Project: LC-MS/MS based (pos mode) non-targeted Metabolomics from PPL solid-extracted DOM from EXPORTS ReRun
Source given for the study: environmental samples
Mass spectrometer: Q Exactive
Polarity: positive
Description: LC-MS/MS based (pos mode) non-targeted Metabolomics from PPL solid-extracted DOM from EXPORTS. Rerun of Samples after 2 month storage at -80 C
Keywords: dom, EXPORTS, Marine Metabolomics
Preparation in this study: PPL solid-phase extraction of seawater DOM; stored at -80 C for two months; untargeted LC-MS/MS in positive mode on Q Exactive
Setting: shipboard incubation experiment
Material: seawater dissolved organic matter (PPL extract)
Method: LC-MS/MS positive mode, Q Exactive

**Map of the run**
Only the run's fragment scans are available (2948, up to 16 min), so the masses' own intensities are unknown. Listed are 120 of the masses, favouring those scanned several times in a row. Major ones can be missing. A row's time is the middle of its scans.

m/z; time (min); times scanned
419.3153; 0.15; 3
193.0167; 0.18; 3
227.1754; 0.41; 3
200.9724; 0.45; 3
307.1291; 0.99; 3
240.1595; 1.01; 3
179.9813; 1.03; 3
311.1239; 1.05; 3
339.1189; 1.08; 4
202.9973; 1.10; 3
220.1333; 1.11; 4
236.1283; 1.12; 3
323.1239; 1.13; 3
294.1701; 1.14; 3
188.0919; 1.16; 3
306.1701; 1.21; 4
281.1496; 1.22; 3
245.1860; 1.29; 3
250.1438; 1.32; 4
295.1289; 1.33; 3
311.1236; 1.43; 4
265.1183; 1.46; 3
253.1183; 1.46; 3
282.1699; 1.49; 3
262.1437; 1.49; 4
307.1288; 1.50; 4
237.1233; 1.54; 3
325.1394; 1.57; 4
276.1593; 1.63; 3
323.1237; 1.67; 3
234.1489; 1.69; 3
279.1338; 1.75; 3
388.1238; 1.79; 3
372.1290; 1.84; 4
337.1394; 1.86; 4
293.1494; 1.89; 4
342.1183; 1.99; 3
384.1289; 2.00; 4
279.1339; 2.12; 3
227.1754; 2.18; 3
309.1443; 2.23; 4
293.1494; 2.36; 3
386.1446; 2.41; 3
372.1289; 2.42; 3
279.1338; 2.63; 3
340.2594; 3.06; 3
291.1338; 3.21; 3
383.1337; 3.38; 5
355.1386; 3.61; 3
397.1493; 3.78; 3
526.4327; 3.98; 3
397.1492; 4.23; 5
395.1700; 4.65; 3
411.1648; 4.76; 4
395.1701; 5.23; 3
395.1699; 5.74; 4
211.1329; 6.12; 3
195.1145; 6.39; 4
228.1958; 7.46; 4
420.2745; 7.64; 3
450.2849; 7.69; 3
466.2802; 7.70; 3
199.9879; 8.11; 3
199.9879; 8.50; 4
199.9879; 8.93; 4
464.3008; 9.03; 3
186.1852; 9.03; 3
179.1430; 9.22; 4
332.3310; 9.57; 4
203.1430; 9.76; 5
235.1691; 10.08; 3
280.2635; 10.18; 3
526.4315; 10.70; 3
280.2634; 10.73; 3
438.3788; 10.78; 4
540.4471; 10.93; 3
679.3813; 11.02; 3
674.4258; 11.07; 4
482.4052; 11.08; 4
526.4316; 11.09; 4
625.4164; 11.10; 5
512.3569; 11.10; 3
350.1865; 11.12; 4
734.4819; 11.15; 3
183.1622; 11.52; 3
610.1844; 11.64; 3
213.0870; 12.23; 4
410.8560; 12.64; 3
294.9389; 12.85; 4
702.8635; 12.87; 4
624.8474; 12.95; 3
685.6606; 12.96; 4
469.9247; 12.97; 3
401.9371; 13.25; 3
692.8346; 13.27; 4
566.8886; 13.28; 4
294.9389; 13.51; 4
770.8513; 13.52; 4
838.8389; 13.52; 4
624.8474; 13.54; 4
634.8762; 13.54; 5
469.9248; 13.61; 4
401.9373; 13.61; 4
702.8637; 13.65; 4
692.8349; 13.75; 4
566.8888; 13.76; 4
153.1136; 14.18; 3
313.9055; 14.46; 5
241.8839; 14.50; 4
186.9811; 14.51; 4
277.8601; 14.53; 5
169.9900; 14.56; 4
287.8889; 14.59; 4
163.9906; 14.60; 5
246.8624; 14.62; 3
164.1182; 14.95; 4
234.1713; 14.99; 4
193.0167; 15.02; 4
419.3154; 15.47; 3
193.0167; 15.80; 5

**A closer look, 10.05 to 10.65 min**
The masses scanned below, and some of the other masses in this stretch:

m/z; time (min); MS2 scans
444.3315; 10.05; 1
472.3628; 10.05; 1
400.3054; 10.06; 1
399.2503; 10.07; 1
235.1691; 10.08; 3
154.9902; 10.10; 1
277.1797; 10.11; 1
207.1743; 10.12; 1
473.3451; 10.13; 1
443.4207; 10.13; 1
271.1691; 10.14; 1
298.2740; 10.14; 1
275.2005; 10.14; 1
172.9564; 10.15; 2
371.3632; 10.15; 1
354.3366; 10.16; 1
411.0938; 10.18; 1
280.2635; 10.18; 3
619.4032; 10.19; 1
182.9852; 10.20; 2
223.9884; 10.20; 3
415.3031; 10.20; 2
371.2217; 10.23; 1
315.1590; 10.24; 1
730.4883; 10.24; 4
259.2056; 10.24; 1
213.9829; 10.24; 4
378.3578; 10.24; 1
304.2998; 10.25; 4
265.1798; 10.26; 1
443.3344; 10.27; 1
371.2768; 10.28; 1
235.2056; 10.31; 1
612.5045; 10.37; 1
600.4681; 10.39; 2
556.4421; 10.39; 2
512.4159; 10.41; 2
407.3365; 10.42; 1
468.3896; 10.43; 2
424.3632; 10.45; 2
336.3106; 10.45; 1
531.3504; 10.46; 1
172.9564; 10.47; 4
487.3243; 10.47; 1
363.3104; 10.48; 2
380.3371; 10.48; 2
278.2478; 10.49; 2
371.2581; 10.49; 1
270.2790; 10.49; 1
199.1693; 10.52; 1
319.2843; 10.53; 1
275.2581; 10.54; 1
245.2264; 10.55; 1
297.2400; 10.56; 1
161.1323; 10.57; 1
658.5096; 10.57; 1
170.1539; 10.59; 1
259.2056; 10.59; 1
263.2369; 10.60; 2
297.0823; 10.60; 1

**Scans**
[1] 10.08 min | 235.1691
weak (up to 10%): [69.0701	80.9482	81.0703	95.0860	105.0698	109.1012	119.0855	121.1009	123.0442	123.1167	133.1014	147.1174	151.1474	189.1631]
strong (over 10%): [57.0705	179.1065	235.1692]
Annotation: Likely 3,5-Ditert-butyl-4-hydroxybenzaldehyde, CC(C)(C)c1cc(C=O)cc(C(C)(C)C)c1O (C15H22O2, [M+H]+). (p = 0.84).
Peak assignments: 235.1692: C15H23O2+ (precursor); 179.1065: C11H15O2+ (*c1cc(C=O)cc(C(C)(C)C)c1O); 147.1174: C11H15+ loss of C4H8O2; 133.1014: C10H13+ loss of C5H10O2; 123.1167: C9H15+ loss of C6H8O2; 123.0442: C7H7O2+ loss of C8H16; 121.1009: C9H13+ loss of C6H10O2; 119.0855: C9H11+ loss of C6H12O2; 109.1012: C8H13+ loss of C7H10O2; 105.0698: C8H9+ loss of C7H14O2; 95.0860: C7H11+ loss of C8H12O2; 81.0703: C6H9+ loss of C9H14O2; 69.0701: C5H9+ loss of C10H14O2; 57.0705: C4H9+ (*C(C)(C)C)
Candidates for C15H22O2 [M+H]+, with the chance of each: 3,5-Ditert-butyl-4-hydroxybenzaldehyde, CC(C)(C)c1cc(C=O)cc(C(C)(C)C)c1O, p=0.84; 3,5-Di-tert-butylsalicylaldehyde, CC(C)(C)c1cc(C=O)c(O)c(C(C)(C)C)c1, p=0.06; not listed, p=0.10

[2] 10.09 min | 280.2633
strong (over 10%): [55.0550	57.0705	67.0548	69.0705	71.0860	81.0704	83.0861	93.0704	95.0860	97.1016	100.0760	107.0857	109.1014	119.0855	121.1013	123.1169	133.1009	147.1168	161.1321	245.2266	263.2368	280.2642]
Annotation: A weak lead: FA 18:2 amide, C18H33NO, [M+H]+. (p = 0.66).
Peak assignments: 280.2642: C18H34NO+ (precursor); 263.2368: C18H31O+ loss of NH3; 245.2266: C18H29+ loss of H2O + NH3; 147.1168: C11H15+; 133.1009: C10H13+; 123.1169: C9H15+ loss of C9H19NO; 121.1013: C9H13+ loss of C9H21NO; 119.0855: C9H11+; 109.1014: C8H13+ loss of C10H21NO; 107.0857: C8H11+ loss of C10H23NO; 100.0760: C5H10NO+ loss of C13H24; 97.1016: C7H13+ loss of C11H21NO; 95.0860: C7H11+ loss of C11H23NO; 93.0704: C7H9+ loss of C11H25NO; 83.0861: C6H11+ loss of C12H23NO; 81.0704: C6H9+ loss of C12H25NO; 71.0860: C5H11+; 69.0705: C5H9+; 67.0548: C5H7+; 57.0705: C4H9+; 55.0550: C4H7+

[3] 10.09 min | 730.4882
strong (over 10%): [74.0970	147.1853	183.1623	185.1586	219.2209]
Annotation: Fragments with one fitting formula: 74.0970 C4H12N+. Formula candidates: C42H68NO9+, score 0.38.

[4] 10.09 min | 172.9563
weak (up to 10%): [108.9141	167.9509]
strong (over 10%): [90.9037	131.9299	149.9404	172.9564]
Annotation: Reads as inorganic or metal-containing ion. (p = 0.80)

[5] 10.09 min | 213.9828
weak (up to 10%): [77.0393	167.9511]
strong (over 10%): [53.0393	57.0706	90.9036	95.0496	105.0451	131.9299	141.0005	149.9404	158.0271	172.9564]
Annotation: Reads as inorganic or metal-containing ion. This scan alone may not settle the call. (p = 0.78)

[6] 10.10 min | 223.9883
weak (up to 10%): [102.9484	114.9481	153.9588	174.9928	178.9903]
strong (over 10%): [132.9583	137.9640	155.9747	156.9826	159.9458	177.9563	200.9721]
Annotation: Reads as inorganic or metal-containing ion. (p = 0.80)

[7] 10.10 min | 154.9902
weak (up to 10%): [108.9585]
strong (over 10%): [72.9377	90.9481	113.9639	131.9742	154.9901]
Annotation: Reads as inorganic or metal-containing ion. (p = 0.80)

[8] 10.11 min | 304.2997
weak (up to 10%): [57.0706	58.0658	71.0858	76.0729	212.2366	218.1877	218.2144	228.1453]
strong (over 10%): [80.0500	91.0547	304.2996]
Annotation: [M]+ of C21H38N; a weak lead is Benzododecinium, CCCCCCCCCCCC[N+](C)(C)Cc1ccccc1 or something close to it. (p = 0.69).
Peak assignments: 304.2996: C21H38N+ (precursor); 91.0547: C7H7+; 80.0500: C5H6N+; 71.0858: C5H11+; 58.0658: C3H8N+; 57.0706: C4H9+

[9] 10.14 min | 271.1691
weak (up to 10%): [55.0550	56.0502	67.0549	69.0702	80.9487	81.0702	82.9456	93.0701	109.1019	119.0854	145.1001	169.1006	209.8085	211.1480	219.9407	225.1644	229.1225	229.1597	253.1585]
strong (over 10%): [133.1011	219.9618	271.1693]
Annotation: The ion is C18H23O2+. (p = 0.98).
Peak assignments: 271.1693: C18H23O2+ (precursor); 253.1585: C18H21O+ loss of H2O; 229.1597: C16H21O+ loss of C2H2O; 229.1225: C15H17O2+ loss of C3H6; 225.1644: C17H21+ loss of CH2O2; 211.1480: C16H19+ loss of C2H4O2; 133.1011: C10H13+ loss of C8H10O2; 119.0854: C9H11+ loss of C9H12O2; 109.1019: C8H13+ loss of C10H10O2; 93.0701: C7H9+ loss of C11H14O2; 81.0702: C6H9+ loss of C12H14O2; 69.0702: C5H9+; 67.0549: C5H7+; 55.0550: C4H7+

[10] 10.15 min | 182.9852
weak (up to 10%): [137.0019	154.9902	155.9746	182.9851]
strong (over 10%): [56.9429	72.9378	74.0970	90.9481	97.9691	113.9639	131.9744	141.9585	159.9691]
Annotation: Reads as inorganic or metal-containing ion. (p = 0.80)

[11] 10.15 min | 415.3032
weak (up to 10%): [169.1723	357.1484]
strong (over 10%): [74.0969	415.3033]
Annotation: The ion is C21H44NaO6+. This ion alone may not settle the call.

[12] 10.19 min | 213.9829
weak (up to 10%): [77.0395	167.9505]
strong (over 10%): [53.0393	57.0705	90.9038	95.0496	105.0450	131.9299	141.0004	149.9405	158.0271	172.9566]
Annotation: Reads as inorganic or metal-containing ion. This scan alone may not settle the call. (p = 0.78)

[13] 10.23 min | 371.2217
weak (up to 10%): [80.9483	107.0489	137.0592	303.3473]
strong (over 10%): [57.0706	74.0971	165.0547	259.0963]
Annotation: Ion C23H31O4+, likely [M+H]+ of C23H30O4; structure open. (p = 0.94).
Peak assignments: 259.0963: C15H15O4+ loss of C8H16; 165.0547: C9H9O3+; 137.0592: C8H9O2+; 107.0489: C7H7O+; 57.0706: C4H9+
Candidates for C23H30O4 [M+H]+, with the chance of each: COc1ccc(C(=O)c2cc(C(C)(C)C)c(O)c(C(C)(C)C)c2)cc1OC, p=0.05; COc1ccc(C(=O)Oc2ccc(C(C)(C)C)cc2C(C)(C)C)cc1OC (in silico), p=0.04; COc1ccc(OC)c(C(=O)c2cc(C(C)(C)C)c(O)c(C(C)(C)C)c2)c1 (in silico), p=0.04; COc1ccc(C(=O)Oc2ccc(C(C)(C)CC(C)(C)C)cc2)cc1OC (in silico), p=0.03; not listed, p=0.84

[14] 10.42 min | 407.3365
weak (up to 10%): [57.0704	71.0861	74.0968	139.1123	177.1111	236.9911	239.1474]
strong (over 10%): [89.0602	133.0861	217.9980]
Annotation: Likely Laureth-5, CCCCCCCCCCCCOCCOCCOCCOCCOCCO or a close isomer (C22H46O6, [M+H]+). (p = 0.71). Class: Organooxygen compounds.
Peak assignments: 139.1123: C9H15O+; 71.0861: C5H11+; 57.0704: C4H9+

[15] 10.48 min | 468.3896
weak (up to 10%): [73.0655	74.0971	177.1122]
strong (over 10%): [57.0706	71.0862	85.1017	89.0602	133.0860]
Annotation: [M+NH4]+ of C24H50O7; a weak lead is Hexaethylene glycol monododecyl ether, CCCCCCCCCCCCOCCOCCOCCOCCOCCOCCO or something close to it. (p = 0.56).
Peak assignments: 85.1017: C6H13+; 73.0655: C4H9O+; 71.0862: C5H11+; 57.0706: C4H9+

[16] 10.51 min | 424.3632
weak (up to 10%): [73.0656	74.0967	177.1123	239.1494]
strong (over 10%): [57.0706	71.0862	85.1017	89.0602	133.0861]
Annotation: Appears at about the same time as scan 14, and the two masses fit one molecule, C22H46O6, as [M+H]+ there and [M+NH4]+ here. [M+NH4]+ of C22H46O6; a weak lead is Laureth-5, CCCCCCCCCCCCOCCOCCOCCOCCOCCO or something close to it. (p = 0.69).
Peak assignments: 239.1494: C10H23O6+ loss of C12H27N; 85.1017: C6H13+; 73.0656: C4H9O+; 71.0862: C5H11+; 57.0706: C4H9+

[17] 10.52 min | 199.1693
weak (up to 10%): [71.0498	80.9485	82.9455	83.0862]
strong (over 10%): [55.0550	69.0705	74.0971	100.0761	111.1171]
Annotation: Ion C12H23O2+, likely [M+H]+ of C12H22O2; structure open. (p = 0.88).
Peak assignments: 111.1171: C8H15+ loss of C4H8O2; 83.0862: C6H11+ loss of C6H12O2; 71.0498: C4H7O+ loss of C8H16O; 69.0705: C5H9+ loss of C7H14O2; 55.0550: C4H7+ loss of C8H16O2

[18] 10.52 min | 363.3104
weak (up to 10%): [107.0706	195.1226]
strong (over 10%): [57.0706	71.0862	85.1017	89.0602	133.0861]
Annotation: C20H42O5, seen as [M+H]+. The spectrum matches 3,6,9,12-Tetraoxatetracosan-1-ol, CCCCCCCCCCCCOCCOCCOCCOCCO (MSI level 2). Branching and double-bond position are not determined by this spectrum.
Peak assignments: 195.1226: C8H19O5+ loss of C12H24; 107.0706: C4H11O3+; 85.1017: C6H13+; 71.0862: C5H11+; 57.0706: C4H9+

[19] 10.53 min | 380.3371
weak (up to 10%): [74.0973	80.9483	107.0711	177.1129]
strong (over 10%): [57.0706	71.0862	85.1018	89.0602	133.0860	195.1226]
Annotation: Comes out with scan 18, and the two masses fit one molecule, C20H42O5, as [M+H]+ there and [M+NH4]+ here. Likely 3,6,9,12-Tetraoxatetracosan-1-ol, CCCCCCCCCCCCOCCOCCOCCOCCO or a close isomer (C20H42O5, [M+NH4]+). (p = 0.80).
Peak assignments: 195.1226: C8H19O5+ loss of C12H27N; 107.0711: C4H11O3+; 85.1018: C6H13+; 71.0862: C5H11+; 57.0706: C4H9+

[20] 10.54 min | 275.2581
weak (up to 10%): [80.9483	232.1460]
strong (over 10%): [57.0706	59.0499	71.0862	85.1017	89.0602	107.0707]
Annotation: Likely 2-(2-dodecoxyethoxy)ethanol, CCCCCCCCCCCCOCCOCCO or a close isomer (C16H34O3, [M+H]+). (p = 0.77).
Peak assignments: 107.0707: C4H11O3+ loss of C12H24; 85.1017: C6H13+ loss of C10H22O3; 71.0862: C5H11+; 59.0499: C3H7O+; 57.0706: C4H9+

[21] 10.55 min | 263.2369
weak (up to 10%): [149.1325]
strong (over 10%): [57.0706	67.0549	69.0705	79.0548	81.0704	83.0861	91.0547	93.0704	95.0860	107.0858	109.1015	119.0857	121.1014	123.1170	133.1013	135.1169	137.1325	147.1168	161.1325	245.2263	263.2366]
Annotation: The ion is C18H31O+. (p = 1.00).
Peak assignments: 263.2366: C18H31O+ (precursor); 245.2263: C18H29+ loss of H2O; 161.1325: C12H17+ loss of C6H14O; 149.1325: C11H17+ loss of C7H14O; 147.1168: C11H15+ loss of C7H16O; 137.1325: C10H17+ loss of C8H14O; 135.1169: C10H15+ loss of C8H16O; 133.1013: C10H13+ loss of C8H18O; 123.1170: C9H15+ loss of C9H16O; 121.1014: C9H13+ loss of C9H18O; 119.0857: C9H11+ loss of C9H20O; 109.1015: C8H13+ loss of C10H18O; 107.0858: C8H11+ loss of C10H20O; 95.0860: C7H11+ loss of C11H20O; 93.0704: C7H9+ loss of C11H22O; 91.0547: C7H7+ loss of C11H24O; 83.0861: C6H11+ loss of C12H20O; 81.0704: C6H9+ loss of C12H22O; 79.0548: C6H7+ loss of C12H24O; 69.0705: C5H9+ loss of C13H22O; 67.0549: C5H7+ loss of C13H24O; 57.0706: C4H9+

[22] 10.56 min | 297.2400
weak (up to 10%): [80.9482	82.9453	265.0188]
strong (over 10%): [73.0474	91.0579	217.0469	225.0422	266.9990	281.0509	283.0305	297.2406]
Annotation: Appears at about the same time as scan 20, and together they fit one molecule, C16H34O3, as [M+H]+ there and [M+Na]+ here. The ion is then C16H34NaO3+.

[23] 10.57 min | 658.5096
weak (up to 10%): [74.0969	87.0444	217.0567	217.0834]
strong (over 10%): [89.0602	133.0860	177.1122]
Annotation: Ion C33H72NO11+, likely [M+NH4]+ of C33H68O11; structure open. (p = 0.77).
Peak assignments: 217.0567: C5H13O9+; 177.1122: C8H17O4+; 133.0860: C6H13O3+; 89.0602: C4H9O2+; 87.0444: C4H7O2+
Candidates for C33H68O11 [M+NH4]+, with the chance of each: C13-Alcohol-10-ethoxylate, CCCCCCCCCCCCCOCCOCCOCCOCCOCCOCCOCCOCCOCCOCCO, p=0.23; CCCCCCCCCCCC(C)OCCOCCOCCOCCOCCOCCOCCOCCOCCOCCO, p=0.20; CC(C)CCCCCCCCCCOCCOCCOCCOCCOCCOCCOCCOCCOCCOCCO, p=0.05; not listed, p=0.52

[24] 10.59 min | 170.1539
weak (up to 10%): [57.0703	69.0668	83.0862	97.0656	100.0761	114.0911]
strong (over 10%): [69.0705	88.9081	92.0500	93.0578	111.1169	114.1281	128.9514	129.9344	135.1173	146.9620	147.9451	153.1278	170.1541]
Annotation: The ion is C10H20NO+.

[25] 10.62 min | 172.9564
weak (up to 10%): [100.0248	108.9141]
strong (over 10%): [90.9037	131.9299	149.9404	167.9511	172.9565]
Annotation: Reads as inorganic or metal-containing ion. (p = 0.80)

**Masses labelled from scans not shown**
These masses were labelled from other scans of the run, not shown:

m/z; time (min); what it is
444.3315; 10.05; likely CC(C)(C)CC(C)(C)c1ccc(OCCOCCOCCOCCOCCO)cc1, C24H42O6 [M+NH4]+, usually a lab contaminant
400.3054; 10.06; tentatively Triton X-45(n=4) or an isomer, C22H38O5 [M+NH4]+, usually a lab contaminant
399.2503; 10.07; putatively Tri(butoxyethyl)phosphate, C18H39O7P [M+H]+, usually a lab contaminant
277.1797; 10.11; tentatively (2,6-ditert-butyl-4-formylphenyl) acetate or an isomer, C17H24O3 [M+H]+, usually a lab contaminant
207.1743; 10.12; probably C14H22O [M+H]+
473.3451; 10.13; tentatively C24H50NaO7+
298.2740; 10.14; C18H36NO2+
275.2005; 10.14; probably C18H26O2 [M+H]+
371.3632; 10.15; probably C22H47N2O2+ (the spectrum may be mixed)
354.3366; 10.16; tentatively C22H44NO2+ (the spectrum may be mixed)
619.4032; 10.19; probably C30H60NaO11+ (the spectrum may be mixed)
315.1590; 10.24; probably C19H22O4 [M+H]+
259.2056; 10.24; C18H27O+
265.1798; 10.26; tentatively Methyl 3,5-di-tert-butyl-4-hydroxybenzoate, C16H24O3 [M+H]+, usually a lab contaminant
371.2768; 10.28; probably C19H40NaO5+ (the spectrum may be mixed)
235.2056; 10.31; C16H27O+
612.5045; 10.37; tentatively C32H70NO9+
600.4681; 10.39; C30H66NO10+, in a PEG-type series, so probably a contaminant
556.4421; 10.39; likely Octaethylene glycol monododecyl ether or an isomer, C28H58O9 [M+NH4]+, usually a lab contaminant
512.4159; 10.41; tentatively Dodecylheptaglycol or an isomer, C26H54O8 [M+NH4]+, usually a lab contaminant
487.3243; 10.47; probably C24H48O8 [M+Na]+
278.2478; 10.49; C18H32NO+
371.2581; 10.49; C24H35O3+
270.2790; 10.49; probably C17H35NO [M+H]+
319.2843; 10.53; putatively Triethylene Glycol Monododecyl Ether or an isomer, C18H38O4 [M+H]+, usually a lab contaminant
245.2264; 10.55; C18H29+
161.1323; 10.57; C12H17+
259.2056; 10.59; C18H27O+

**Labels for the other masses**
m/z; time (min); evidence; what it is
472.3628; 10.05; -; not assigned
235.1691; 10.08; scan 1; likely 3,5-Ditert-butyl-4-hydroxybenzaldehyde, C15H22O2 [M+H]+, usually a lab contaminant
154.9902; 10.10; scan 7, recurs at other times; probably an inorganic or metal-containing ion (perhaps background, or a peak's tail)
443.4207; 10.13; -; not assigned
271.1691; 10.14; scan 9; C18H23O2+
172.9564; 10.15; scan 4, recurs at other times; probably an inorganic or metal-containing ion (perhaps background, or a peak's tail)
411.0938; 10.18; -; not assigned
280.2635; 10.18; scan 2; tentatively FA 18:2 amide, C18H33NO [M+H]+
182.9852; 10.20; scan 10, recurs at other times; probably an inorganic or metal-containing ion (perhaps background, or a peak's tail)
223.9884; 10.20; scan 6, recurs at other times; probably an inorganic or metal-containing ion (perhaps background, or a peak's tail)
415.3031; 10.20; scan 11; probably C21H44NaO6+
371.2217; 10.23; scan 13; probably C23H30O4 [M+H]+
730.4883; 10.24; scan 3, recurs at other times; not assigned (perhaps background, or a peak's tail)
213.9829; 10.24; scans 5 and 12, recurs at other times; probably an inorganic or metal-containing ion (perhaps background, or a peak's tail)
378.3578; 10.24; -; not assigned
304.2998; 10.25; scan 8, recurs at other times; tentatively Benzododecinium or an isomer, C21H38N [M]+, usually a lab contaminant (perhaps background, or a peak's tail)
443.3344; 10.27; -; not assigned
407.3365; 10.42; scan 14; likely Laureth-5 or an isomer, C22H46O6 [M+H]+, usually a lab contaminant
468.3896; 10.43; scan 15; tentatively Hexaethylene glycol monododecyl ether or an isomer, C24H50O7 [M+NH4]+, usually a lab contaminant
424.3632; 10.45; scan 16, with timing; probably [M+NH4]+ of the molecule that gives 407.3365 (likely Laureth-5 or an isomer), usually a lab contaminant
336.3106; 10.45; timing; probably [M+NH4]+ of the molecule that gives 319.2843 (putatively Triethylene Glycol Monododecyl Ether or an isomer), usually a lab contaminant
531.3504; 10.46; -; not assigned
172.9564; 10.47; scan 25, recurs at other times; probably an inorganic or metal-containing ion (perhaps background, or a peak's tail)
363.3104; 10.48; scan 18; putatively 3,6,9,12-Tetraoxatetracosan-1-ol or an isomer, C20H42O5 [M+H]+, usually a lab contaminant
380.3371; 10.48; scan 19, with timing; probably [M+NH4]+ of the molecule that gives 363.3104 (putatively 3,6,9,12-Tetraoxatetracosan-1-ol or an isomer), usually a lab contaminant
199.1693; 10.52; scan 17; probably C12H22O2 [M+H]+
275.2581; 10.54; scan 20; likely 2-(2-dodecoxyethoxy)ethanol or an isomer, C16H34O3 [M+H]+, usually a lab contaminant
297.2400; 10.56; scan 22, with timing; probably [M+Na]+ of the molecule that gives 275.2581 (likely 2-(2-dodecoxyethoxy)ethanol or an isomer), usually a lab contaminant
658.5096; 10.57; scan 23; probably C33H68O11 [M+NH4]+
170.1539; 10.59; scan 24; probably C10H20NO+
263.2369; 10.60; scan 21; C18H31O+
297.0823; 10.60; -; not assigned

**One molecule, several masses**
- At 10.42 min, 2 masses probably come from one molecule, likely Laureth-5 or an isomer (C22H46O6), usually a lab contaminant: 407.3365 [M+H]+ and 424.3632 [M+NH4]+.
- At 10.48 min, 2 masses probably come from one molecule, putatively 3,6,9,12-Tetraoxatetracosan-1-ol or an isomer (C20H42O5), usually a lab contaminant: 363.3104 [M+H]+ and 380.3371 [M+NH4]+.
- At 10.53 min, 2 masses probably come from one molecule, putatively Triethylene Glycol Monododecyl Ether or an isomer (C18H38O4), usually a lab contaminant: 319.2843 [M+H]+ and 336.3106 [M+NH4]+.
- At 10.54 min, 2 masses probably come from one molecule, likely 2-(2-dodecoxyethoxy)ethanol or an isomer (C16H34O3), usually a lab contaminant: 275.2581 [M+H]+ and 297.2400 [M+Na]+.